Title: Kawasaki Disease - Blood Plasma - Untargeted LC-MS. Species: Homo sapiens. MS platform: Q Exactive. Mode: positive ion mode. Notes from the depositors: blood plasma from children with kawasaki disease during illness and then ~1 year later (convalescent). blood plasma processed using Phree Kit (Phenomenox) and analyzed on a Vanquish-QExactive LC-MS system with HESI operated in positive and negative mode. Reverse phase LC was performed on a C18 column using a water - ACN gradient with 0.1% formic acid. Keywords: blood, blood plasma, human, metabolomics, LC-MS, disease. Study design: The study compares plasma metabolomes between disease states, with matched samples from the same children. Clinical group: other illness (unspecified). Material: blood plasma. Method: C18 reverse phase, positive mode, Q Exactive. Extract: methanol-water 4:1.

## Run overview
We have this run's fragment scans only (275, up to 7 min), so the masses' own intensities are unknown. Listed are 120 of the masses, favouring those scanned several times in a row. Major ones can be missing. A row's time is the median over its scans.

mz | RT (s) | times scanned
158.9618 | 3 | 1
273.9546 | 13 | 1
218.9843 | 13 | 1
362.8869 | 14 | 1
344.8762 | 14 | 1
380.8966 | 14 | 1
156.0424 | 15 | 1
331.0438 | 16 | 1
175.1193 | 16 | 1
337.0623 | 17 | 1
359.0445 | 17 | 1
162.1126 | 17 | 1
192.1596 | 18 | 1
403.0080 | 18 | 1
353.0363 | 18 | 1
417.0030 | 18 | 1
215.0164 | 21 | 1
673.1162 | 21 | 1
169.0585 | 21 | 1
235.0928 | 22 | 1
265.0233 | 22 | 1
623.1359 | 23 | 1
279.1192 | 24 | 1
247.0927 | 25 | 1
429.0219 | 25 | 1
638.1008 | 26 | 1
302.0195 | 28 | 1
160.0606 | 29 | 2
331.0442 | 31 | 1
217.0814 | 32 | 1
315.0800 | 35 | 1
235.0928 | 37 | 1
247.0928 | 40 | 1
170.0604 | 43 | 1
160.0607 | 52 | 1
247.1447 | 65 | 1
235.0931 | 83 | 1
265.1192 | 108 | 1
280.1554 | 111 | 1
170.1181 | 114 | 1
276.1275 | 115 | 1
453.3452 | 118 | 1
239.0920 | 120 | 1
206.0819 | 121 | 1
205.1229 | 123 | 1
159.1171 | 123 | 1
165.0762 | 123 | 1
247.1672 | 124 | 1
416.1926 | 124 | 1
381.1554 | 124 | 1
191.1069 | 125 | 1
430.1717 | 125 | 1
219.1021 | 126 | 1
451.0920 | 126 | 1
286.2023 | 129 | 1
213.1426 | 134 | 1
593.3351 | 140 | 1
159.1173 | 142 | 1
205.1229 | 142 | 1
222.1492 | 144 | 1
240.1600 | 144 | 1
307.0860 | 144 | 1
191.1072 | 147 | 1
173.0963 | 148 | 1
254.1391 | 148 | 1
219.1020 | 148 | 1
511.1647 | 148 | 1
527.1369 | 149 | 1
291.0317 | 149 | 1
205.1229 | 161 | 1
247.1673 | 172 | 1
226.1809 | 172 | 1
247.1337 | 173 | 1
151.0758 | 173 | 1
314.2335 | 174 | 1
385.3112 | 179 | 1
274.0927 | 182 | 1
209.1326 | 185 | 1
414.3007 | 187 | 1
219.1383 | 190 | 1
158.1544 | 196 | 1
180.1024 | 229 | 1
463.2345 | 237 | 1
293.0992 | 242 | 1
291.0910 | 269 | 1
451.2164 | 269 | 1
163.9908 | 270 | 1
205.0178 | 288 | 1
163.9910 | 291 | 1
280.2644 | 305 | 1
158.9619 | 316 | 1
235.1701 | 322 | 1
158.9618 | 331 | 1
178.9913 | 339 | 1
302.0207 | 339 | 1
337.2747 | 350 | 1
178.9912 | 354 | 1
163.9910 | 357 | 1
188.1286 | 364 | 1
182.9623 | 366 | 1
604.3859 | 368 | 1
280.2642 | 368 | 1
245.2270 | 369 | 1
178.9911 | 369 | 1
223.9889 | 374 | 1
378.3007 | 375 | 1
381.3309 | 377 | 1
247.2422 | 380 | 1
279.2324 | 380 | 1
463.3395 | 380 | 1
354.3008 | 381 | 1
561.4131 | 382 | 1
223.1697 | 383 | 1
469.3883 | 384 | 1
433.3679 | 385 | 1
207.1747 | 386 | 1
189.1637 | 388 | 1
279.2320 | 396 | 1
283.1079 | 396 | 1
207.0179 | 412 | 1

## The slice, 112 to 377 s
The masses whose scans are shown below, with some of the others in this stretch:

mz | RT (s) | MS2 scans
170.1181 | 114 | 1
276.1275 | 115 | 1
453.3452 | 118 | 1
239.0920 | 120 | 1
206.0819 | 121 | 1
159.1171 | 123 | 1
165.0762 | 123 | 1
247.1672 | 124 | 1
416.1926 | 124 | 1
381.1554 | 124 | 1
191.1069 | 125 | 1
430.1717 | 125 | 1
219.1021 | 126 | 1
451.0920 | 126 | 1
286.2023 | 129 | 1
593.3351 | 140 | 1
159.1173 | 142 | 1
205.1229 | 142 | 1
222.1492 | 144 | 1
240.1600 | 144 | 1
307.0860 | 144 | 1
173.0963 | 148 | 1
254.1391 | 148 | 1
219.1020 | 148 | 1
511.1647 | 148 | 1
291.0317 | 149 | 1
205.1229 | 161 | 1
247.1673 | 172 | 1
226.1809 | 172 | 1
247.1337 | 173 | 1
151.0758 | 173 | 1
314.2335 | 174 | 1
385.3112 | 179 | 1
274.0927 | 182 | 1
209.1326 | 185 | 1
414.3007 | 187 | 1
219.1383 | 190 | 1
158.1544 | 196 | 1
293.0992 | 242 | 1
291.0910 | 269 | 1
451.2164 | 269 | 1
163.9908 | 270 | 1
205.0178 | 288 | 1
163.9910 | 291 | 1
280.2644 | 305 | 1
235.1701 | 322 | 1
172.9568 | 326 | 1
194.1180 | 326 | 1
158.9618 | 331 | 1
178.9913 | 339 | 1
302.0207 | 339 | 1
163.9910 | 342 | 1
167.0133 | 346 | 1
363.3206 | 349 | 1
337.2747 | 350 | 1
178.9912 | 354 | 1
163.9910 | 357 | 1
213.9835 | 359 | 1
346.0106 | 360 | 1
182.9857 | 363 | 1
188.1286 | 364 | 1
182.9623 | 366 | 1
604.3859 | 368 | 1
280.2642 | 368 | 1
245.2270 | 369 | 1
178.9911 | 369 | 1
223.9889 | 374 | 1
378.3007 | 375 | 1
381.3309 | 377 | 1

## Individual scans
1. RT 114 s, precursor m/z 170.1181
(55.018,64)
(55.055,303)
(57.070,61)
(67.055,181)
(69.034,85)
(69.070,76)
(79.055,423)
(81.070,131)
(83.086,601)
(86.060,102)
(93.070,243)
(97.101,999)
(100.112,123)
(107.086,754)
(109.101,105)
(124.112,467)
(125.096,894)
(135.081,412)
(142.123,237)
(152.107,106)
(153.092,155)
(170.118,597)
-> Ion formula C9H16NO2+; adduct and structure open. Estimated probability 1.00.
Peak assignments:
  170.118 precursor
  153.092 C9H13O2+
  152.107 C9H14NO+
  142.123 C8H16NO+
  135.081 C9H11O+
  125.096 C8H13O+
  124.112 C8H14N+
  109.101 C8H13+
  107.086 C8H11+
  100.112 C6H14N+
  97.101 C7H13+
  93.070 C7H9+
  86.060 C4H8NO+
  83.086 C6H11+
  81.070 C6H9+
  79.055 C6H7+
  69.070 C5H9+
  69.034 C4H5O+
  67.055 C5H7+
  57.070 C4H9+
  55.055 C4H7+
  55.018 C3H3O+
Possible structures for C9H17NO3 [M+H-H2O]+ (probability):
  9-amino-9-oxononanoic acid, NC(=O)CCCCCCCC(=O)O 0.10
  something else 0.90

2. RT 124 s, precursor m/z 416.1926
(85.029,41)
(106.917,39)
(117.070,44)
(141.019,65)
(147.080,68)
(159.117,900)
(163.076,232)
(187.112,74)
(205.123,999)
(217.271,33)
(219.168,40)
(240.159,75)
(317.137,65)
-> C19H30NO9+; most likely C19H26O9 as [M+NH4]+. No structure assigned. Estimated probability 0.98.
Peak assignments:
  240.159 C13H22NO3+
  205.123 C13H17O2+
  187.112 C13H15O+
  163.076 C10H11O2+
  159.117 C12H15+
  147.080 C10H11O+
  141.019 C6H5O4+
  117.070 C9H9+
  85.029 C4H5O2+

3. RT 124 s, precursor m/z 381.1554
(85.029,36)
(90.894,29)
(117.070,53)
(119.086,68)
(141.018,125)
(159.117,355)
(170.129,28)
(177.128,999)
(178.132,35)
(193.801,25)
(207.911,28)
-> Ion formula C19H25O8+; adduct and structure open. Estimated probability 0.99.
Peak assignments:
  177.128 C12H17O+
  159.117 C12H15+
  141.018 C6H5O4+
  119.086 C9H11+
  117.070 C9H9+

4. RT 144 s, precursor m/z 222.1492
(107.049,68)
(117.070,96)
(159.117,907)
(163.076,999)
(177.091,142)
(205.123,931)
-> Ion formula C13H20NO2+; adduct and structure open. Estimated probability 1.00.
Peak assignments:
  205.123 C13H17O2+
  177.091 C11H13O2+
  163.076 C10H11O2+
  159.117 C12H15+
  117.070 C9H9+
  107.049 C7H7O+

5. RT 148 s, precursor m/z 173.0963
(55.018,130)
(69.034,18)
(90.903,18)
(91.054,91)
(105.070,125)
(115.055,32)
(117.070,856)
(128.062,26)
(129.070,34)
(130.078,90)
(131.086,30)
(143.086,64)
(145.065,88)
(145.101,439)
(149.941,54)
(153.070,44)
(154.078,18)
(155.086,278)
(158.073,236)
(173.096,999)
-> Ion formula C12H13O+; adduct and structure open. Possibly formed in the source. Estimated probability 1.00.
Peak assignments:
  173.096 precursor
  158.073 C11H10O+•
  155.086 C12H11+
  145.101 C11H13+
  145.065 C10H9O+
  143.086 C11H11+
  130.078 C10H10+•
  117.070 C9H9+
  105.070 C8H9+
  91.054 C7H7+
  55.018 C3H3O+

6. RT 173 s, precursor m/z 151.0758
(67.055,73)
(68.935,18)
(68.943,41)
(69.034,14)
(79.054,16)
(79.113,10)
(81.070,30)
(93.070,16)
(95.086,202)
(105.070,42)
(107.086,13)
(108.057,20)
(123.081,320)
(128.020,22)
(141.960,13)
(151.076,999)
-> Ion formula C9H11O2+; adduct and structure open. Estimated probability 1.00.
Peak assignments:
  151.076 precursor
  123.081 C8H11O+
  107.086 C8H11+
  105.070 C8H9+
  95.086 C7H11+
  93.070 C7H9+
  81.070 C6H9+
  79.054 C6H7+
  69.034 C4H5O+
  67.055 C5H7+

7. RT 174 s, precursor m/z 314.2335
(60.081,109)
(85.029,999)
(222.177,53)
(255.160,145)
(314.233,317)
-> Ion formula C17H32NO4+; adduct and structure open. Estimated probability 1.00.
Peak assignments:
  314.233 precursor
  255.160 C14H23O4+
  85.029 C4H5O2+
  60.081 C3H10N+

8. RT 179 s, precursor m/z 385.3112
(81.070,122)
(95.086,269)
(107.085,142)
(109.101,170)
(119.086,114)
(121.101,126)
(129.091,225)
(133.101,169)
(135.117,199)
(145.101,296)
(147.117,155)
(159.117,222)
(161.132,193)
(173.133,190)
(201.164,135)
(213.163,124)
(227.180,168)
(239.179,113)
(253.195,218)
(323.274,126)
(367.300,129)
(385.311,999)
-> Ion formula C26H41O2+; adduct and structure open. Estimated probability 1.00.
Peak assignments:
  385.311 precursor
  367.300 C26H39O+
  323.274 C24H35+
  253.195 C19H25+
  239.179 C18H23+
  227.180 C17H23+
  213.163 C16H21+
  201.164 C15H21+
  173.133 C13H17+
  161.132 C12H17+
  159.117 C12H15+
  147.117 C11H15+
  145.101 C11H13+
  135.117 C10H15+
  133.101 C10H13+
  129.091 C7H13O2+
  121.101 C9H13+
  119.086 C9H11+
  109.101 C8H13+
  107.085 C8H11+
  95.086 C7H11+
  81.070 C6H9+

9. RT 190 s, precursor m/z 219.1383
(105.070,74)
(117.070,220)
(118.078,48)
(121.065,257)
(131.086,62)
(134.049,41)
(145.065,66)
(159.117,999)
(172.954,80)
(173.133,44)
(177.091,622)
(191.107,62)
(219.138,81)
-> Ion formula C14H19O2+; adduct and structure open. Estimated probability 1.00.
Peak assignments:
  219.138 precursor
  191.107 C12H15O2+
  177.091 C11H13O2+
  173.133 C13H17+
  159.117 C12H15+
  145.065 C10H9O+
  131.086 C10H11+
  121.065 C8H9O+
  117.070 C9H9+
  105.070 C8H9+

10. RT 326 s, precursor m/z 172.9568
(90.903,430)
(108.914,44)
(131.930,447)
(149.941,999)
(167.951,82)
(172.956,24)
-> Reads as inorganic or metal-containing ion. Estimated probability 0.80.

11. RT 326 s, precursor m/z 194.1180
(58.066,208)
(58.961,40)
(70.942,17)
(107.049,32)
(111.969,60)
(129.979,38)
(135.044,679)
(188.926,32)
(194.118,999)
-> [M]+ of C11H16NO2; best candidate, uncertain: (4-carboxyphenyl)methyl-trimethylazanium, C[N+](C)(C)Cc1ccc(C(=O)O)cc1. Estimated probability 0.58.
Peak assignments:
  194.118 precursor
  135.044 C8H7O2+
  107.049 C7H7O+
  58.066 C3H8N+
Possible structures for C11H16NO2 [M]+ (probability):
  (4-carboxyphenyl)methyl-trimethylazanium, C[N+](C)(C)Cc1ccc(C(=O)O)cc1 0.58
  (3-carboxyphenyl)methyl-trimethylazanium, C[N+](C)(C)Cc1cccc(C(=O)O)c1 0.06
  something else 0.36

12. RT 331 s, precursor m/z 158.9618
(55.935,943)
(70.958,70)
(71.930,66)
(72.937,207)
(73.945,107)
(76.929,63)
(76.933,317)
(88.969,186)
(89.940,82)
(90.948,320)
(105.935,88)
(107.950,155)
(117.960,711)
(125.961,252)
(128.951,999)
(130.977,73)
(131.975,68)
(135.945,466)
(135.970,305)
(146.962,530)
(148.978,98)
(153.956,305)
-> Reads as salt cluster ion. Estimated probability 0.80.

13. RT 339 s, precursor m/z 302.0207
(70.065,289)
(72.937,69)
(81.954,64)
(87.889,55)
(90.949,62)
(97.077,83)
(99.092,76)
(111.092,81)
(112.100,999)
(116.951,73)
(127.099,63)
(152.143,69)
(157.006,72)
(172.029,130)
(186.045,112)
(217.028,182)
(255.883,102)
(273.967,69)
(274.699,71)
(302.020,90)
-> Fragments with one fitting formula: 99.092 C5H11N2+, 97.077 C5H9N2+, 70.065 C4H8N+.

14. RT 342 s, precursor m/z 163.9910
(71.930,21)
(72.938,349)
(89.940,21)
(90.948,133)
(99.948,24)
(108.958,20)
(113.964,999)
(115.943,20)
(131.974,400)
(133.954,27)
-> Reads as inorganic or metal-containing ion. Estimated probability 0.80.

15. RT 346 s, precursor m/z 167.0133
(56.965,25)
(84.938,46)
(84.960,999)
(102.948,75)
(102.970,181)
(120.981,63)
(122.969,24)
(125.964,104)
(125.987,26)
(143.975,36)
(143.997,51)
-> Reads as inorganic or metal-containing ion. Estimated probability 0.80.

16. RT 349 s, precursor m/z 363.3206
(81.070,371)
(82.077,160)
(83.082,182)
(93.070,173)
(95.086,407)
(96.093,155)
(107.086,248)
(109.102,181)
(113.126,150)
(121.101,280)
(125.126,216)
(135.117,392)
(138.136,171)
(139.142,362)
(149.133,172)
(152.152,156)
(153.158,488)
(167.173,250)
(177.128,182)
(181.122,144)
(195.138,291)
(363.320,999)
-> Fragments with one fitting formula: 149.133 C11H17+, 135.117 C10H15+, 121.101 C9H13+, 109.102 C8H13+, 107.086 C8H11+, 95.086 C7H11+, 93.070 C7H9+, 81.070 C6H9+.

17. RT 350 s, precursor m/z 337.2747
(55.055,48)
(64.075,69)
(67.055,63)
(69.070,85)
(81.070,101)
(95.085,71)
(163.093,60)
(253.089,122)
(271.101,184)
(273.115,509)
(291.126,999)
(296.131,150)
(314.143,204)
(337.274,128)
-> Ion formula C21H37O3+; adduct and structure open. This scan alone may not settle the call. Much of the strong signal is not assigned to this ion.

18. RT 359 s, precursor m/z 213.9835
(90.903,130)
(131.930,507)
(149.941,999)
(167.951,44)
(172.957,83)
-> Reads as inorganic or metal-containing ion. Estimated probability 0.80.

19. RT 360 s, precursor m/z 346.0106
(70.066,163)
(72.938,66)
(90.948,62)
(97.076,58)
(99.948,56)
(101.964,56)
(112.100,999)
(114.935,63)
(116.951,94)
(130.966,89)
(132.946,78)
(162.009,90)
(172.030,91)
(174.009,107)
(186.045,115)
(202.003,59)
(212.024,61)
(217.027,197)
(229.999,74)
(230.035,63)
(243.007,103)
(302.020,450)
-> Mass differences fit CO2 to 302.020. Fragments with one fitting formula: 97.076 C5H9N2+, 70.066 C4H8N+.

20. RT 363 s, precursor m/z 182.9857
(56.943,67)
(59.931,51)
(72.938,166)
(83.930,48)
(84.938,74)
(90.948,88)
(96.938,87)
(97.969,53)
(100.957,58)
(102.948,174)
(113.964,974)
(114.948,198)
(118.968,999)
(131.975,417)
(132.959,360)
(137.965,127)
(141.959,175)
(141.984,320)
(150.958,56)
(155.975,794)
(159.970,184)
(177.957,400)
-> Reads as inorganic or metal-containing ion. Estimated probability 0.80.

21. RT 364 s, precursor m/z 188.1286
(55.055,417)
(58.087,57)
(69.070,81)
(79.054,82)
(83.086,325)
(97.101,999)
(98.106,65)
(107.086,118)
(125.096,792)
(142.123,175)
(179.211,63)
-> C9H18NO3+; most likely C9H17NO3 as [M+H]+. No structure assigned. Estimated probability 0.91.
Peak assignments:
  142.123 C8H16NO+
  125.096 C8H13O+
  107.086 C8H11+
  97.101 C7H13+
  83.086 C6H11+
  79.054 C6H7+
  69.070 C5H9+
  55.055 C4H7+

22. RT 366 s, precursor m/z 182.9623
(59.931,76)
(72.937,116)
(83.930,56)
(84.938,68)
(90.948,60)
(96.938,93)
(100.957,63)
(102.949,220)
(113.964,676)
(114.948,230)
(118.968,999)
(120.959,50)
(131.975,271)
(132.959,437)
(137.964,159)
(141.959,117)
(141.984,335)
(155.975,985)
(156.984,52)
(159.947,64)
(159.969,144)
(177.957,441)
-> Reads as inorganic or metal-containing ion. Estimated probability 0.80.

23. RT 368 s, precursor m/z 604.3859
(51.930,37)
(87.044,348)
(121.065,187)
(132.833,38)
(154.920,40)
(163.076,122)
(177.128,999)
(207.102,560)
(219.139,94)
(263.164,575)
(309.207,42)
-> Likely Cc1cc(CCC(=O)OCCOCCOCCOC(=O)CCc2cc(C)c(O)c(C(C)(C)C)c2)cc(C(C)(C)C)c1O (C34H50O8, [M+NH4]+). Estimated probability 0.85.
Peak assignments:
  309.207 C18H29O4+ (piece *CCOCCOC(=O)CCc1cc(C)c(O)c(C(C)(C)C)c1)
  263.164 C16H23O3+ (piece *CCOC(=O)CCc1cc(C)c(O)c(C(C)(C)C)c1)
  219.139 C14H19O2+ (piece *C(=O)CCc1cc(C)c(O)c(C(C)(C)C)c1)
  207.102 C12H15O3+
  177.128 C12H17O+ (piece *Cc1cc(C)c(O)c(C(C)(C)C)c1)
  163.076 C10H11O2+
  121.065 C8H9O+
  87.044 C4H7O2+
Possible structures for C34H50O8 [M+NH4]+ (probability):
  Cc1cc(CCC(=O)OCCOCCOCCOC(=O)CCc2cc(C)c(O)c(C(C)(C)C)c2)cc(C(C)(C)C)c1O 0.85
  something else 0.15

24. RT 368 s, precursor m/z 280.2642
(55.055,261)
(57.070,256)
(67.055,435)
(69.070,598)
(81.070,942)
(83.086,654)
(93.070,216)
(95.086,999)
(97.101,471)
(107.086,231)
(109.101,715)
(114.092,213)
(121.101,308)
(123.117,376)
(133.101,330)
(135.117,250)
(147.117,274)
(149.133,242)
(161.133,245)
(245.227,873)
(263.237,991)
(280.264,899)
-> Tentatively the lipid FA 18:2 amide (C18H33NO, [M+H]+). Estimated probability 0.66.
Peak assignments:
  280.264 precursor
  263.237 C18H31O+
  245.227 C18H29+
  149.133 C11H17+
  147.117 C11H15+
  135.117 C10H15+
  133.101 C10H13+
  123.117 C9H15+
  121.101 C9H13+
  114.092 C6H12NO+
  109.101 C8H13+
  107.086 C8H11+
  97.101 C7H13+
  95.086 C7H11+
  93.070 C7H9+
  83.086 C6H11+
  81.070 C6H9+
  69.070 C5H9+
  67.055 C5H7+
  57.070 C4H9+
  55.055 C4H7+

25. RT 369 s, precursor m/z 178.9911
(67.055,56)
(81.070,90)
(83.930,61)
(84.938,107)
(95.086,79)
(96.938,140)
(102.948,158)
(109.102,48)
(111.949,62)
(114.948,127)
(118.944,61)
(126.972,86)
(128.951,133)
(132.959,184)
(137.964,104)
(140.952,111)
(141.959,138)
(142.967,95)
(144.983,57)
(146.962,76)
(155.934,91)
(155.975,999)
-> Reads as inorganic or metal-containing ion. Estimated probability 0.80.

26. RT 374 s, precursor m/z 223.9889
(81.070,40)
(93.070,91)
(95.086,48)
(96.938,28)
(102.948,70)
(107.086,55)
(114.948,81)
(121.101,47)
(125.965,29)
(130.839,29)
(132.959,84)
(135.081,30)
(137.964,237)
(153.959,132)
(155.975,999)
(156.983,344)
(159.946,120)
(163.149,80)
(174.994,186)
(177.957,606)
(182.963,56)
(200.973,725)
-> Reads as inorganic or metal-containing ion. Estimated probability 0.80.

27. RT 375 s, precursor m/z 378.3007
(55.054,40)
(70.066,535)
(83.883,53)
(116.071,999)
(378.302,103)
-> Ion formula C23H40NO3+; adduct and structure open. Estimated probability 0.94.
Peak assignments:
  378.302 precursor
  116.071 C5H10NO2+
  70.066 C4H8N+

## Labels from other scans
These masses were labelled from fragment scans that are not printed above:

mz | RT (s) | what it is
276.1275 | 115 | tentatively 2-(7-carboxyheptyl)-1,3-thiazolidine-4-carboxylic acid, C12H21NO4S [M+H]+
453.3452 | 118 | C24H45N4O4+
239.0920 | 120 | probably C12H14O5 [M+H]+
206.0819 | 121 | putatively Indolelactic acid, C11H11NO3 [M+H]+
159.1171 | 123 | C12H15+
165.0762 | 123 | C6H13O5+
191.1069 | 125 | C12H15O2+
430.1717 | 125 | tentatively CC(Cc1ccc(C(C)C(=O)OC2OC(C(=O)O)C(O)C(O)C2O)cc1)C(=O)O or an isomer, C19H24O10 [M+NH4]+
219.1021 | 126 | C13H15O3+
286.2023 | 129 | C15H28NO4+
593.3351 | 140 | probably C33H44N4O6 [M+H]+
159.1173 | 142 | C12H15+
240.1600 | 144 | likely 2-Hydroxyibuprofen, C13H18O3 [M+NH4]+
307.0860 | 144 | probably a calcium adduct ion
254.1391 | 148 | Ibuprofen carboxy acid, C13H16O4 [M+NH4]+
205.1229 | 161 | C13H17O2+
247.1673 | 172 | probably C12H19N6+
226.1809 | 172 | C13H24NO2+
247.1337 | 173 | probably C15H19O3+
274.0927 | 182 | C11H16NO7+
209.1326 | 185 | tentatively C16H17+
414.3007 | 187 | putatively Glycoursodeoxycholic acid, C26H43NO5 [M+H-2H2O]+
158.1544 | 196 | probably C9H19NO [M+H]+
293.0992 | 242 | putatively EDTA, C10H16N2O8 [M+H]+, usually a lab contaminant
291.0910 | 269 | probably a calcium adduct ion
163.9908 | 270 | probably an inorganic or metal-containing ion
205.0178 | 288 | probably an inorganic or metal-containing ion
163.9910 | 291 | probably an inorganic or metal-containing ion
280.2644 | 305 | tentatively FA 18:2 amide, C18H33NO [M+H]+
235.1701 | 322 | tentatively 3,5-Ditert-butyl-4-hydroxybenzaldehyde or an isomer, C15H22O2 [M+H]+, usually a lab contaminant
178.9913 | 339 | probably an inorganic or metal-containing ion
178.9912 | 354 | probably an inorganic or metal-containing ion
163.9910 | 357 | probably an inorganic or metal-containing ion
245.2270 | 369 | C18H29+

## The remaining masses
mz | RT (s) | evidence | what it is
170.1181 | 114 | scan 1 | C9H16NO2+
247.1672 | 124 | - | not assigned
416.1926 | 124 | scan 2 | probably C19H26O9 [M+NH4]+
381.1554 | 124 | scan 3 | C19H25O8+
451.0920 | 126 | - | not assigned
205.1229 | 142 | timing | probably [M+H-H2O]+ of the molecule that gives 240.1600 (likely 2-Hydroxyibuprofen)
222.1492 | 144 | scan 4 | C13H20NO2+
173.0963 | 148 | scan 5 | C12H13O+
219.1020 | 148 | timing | probably [M+H-H2O]+ of the molecule that gives 254.1391 (Ibuprofen carboxy acid)
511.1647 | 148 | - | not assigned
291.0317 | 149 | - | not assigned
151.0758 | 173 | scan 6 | C9H11O2+
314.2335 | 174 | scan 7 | C17H32NO4+
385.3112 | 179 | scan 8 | C26H41O2+
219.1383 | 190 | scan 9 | C14H19O2+
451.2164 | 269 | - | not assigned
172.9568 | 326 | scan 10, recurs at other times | probably an inorganic or metal-containing ion (perhaps background, or a peak's tail)
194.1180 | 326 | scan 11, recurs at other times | tentatively (4-carboxyphenyl)methyl-trimethylazanium, C11H16NO2 [M]+, usually a lab contaminant (perhaps background, or a peak's tail)
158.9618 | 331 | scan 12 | probably a salt cluster ion
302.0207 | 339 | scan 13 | not assigned
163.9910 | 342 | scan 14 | probably an inorganic or metal-containing ion
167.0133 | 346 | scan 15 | probably an inorganic or metal-containing ion
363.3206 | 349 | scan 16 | not assigned
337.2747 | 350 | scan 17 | probably C21H37O3+ (the spectrum may be mixed)
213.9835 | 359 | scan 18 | probably an inorganic or metal-containing ion
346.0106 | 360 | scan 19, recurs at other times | not assigned (perhaps background, or a peak's tail)
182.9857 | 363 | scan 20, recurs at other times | probably an inorganic or metal-containing ion (perhaps background, or a peak's tail)
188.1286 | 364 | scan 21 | probably C9H17NO3 [M+H]+
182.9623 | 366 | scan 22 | probably an inorganic or metal-containing ion
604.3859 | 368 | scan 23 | likely Cc1cc(CCC(=O)OCCOCCOCCOC(=O)CCc2cc(C)c(O)c(C(C)(C)C)c2)cc(C(C)(C)C)c1O, C34H50O8 [M+NH4]+, usually a lab contaminant
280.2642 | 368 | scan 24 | tentatively FA 18:2 amide, C18H33NO [M+H]+
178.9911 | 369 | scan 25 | probably an inorganic or metal-containing ion
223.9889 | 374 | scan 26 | probably an inorganic or metal-containing ion
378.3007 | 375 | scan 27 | C23H40NO3+
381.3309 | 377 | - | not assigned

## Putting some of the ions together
- At 144 s, 2 masses probably come from one molecule, likely 2-Hydroxyibuprofen (C13H18O3): 240.1600 [M+NH4]+ and 205.1229 [M+H-H2O]+.
- At 148 s, 2 masses probably come from one molecule, Ibuprofen carboxy acid (C13H16O4): 254.1391 [M+NH4]+ and 219.1020 [M+H-H2O]+.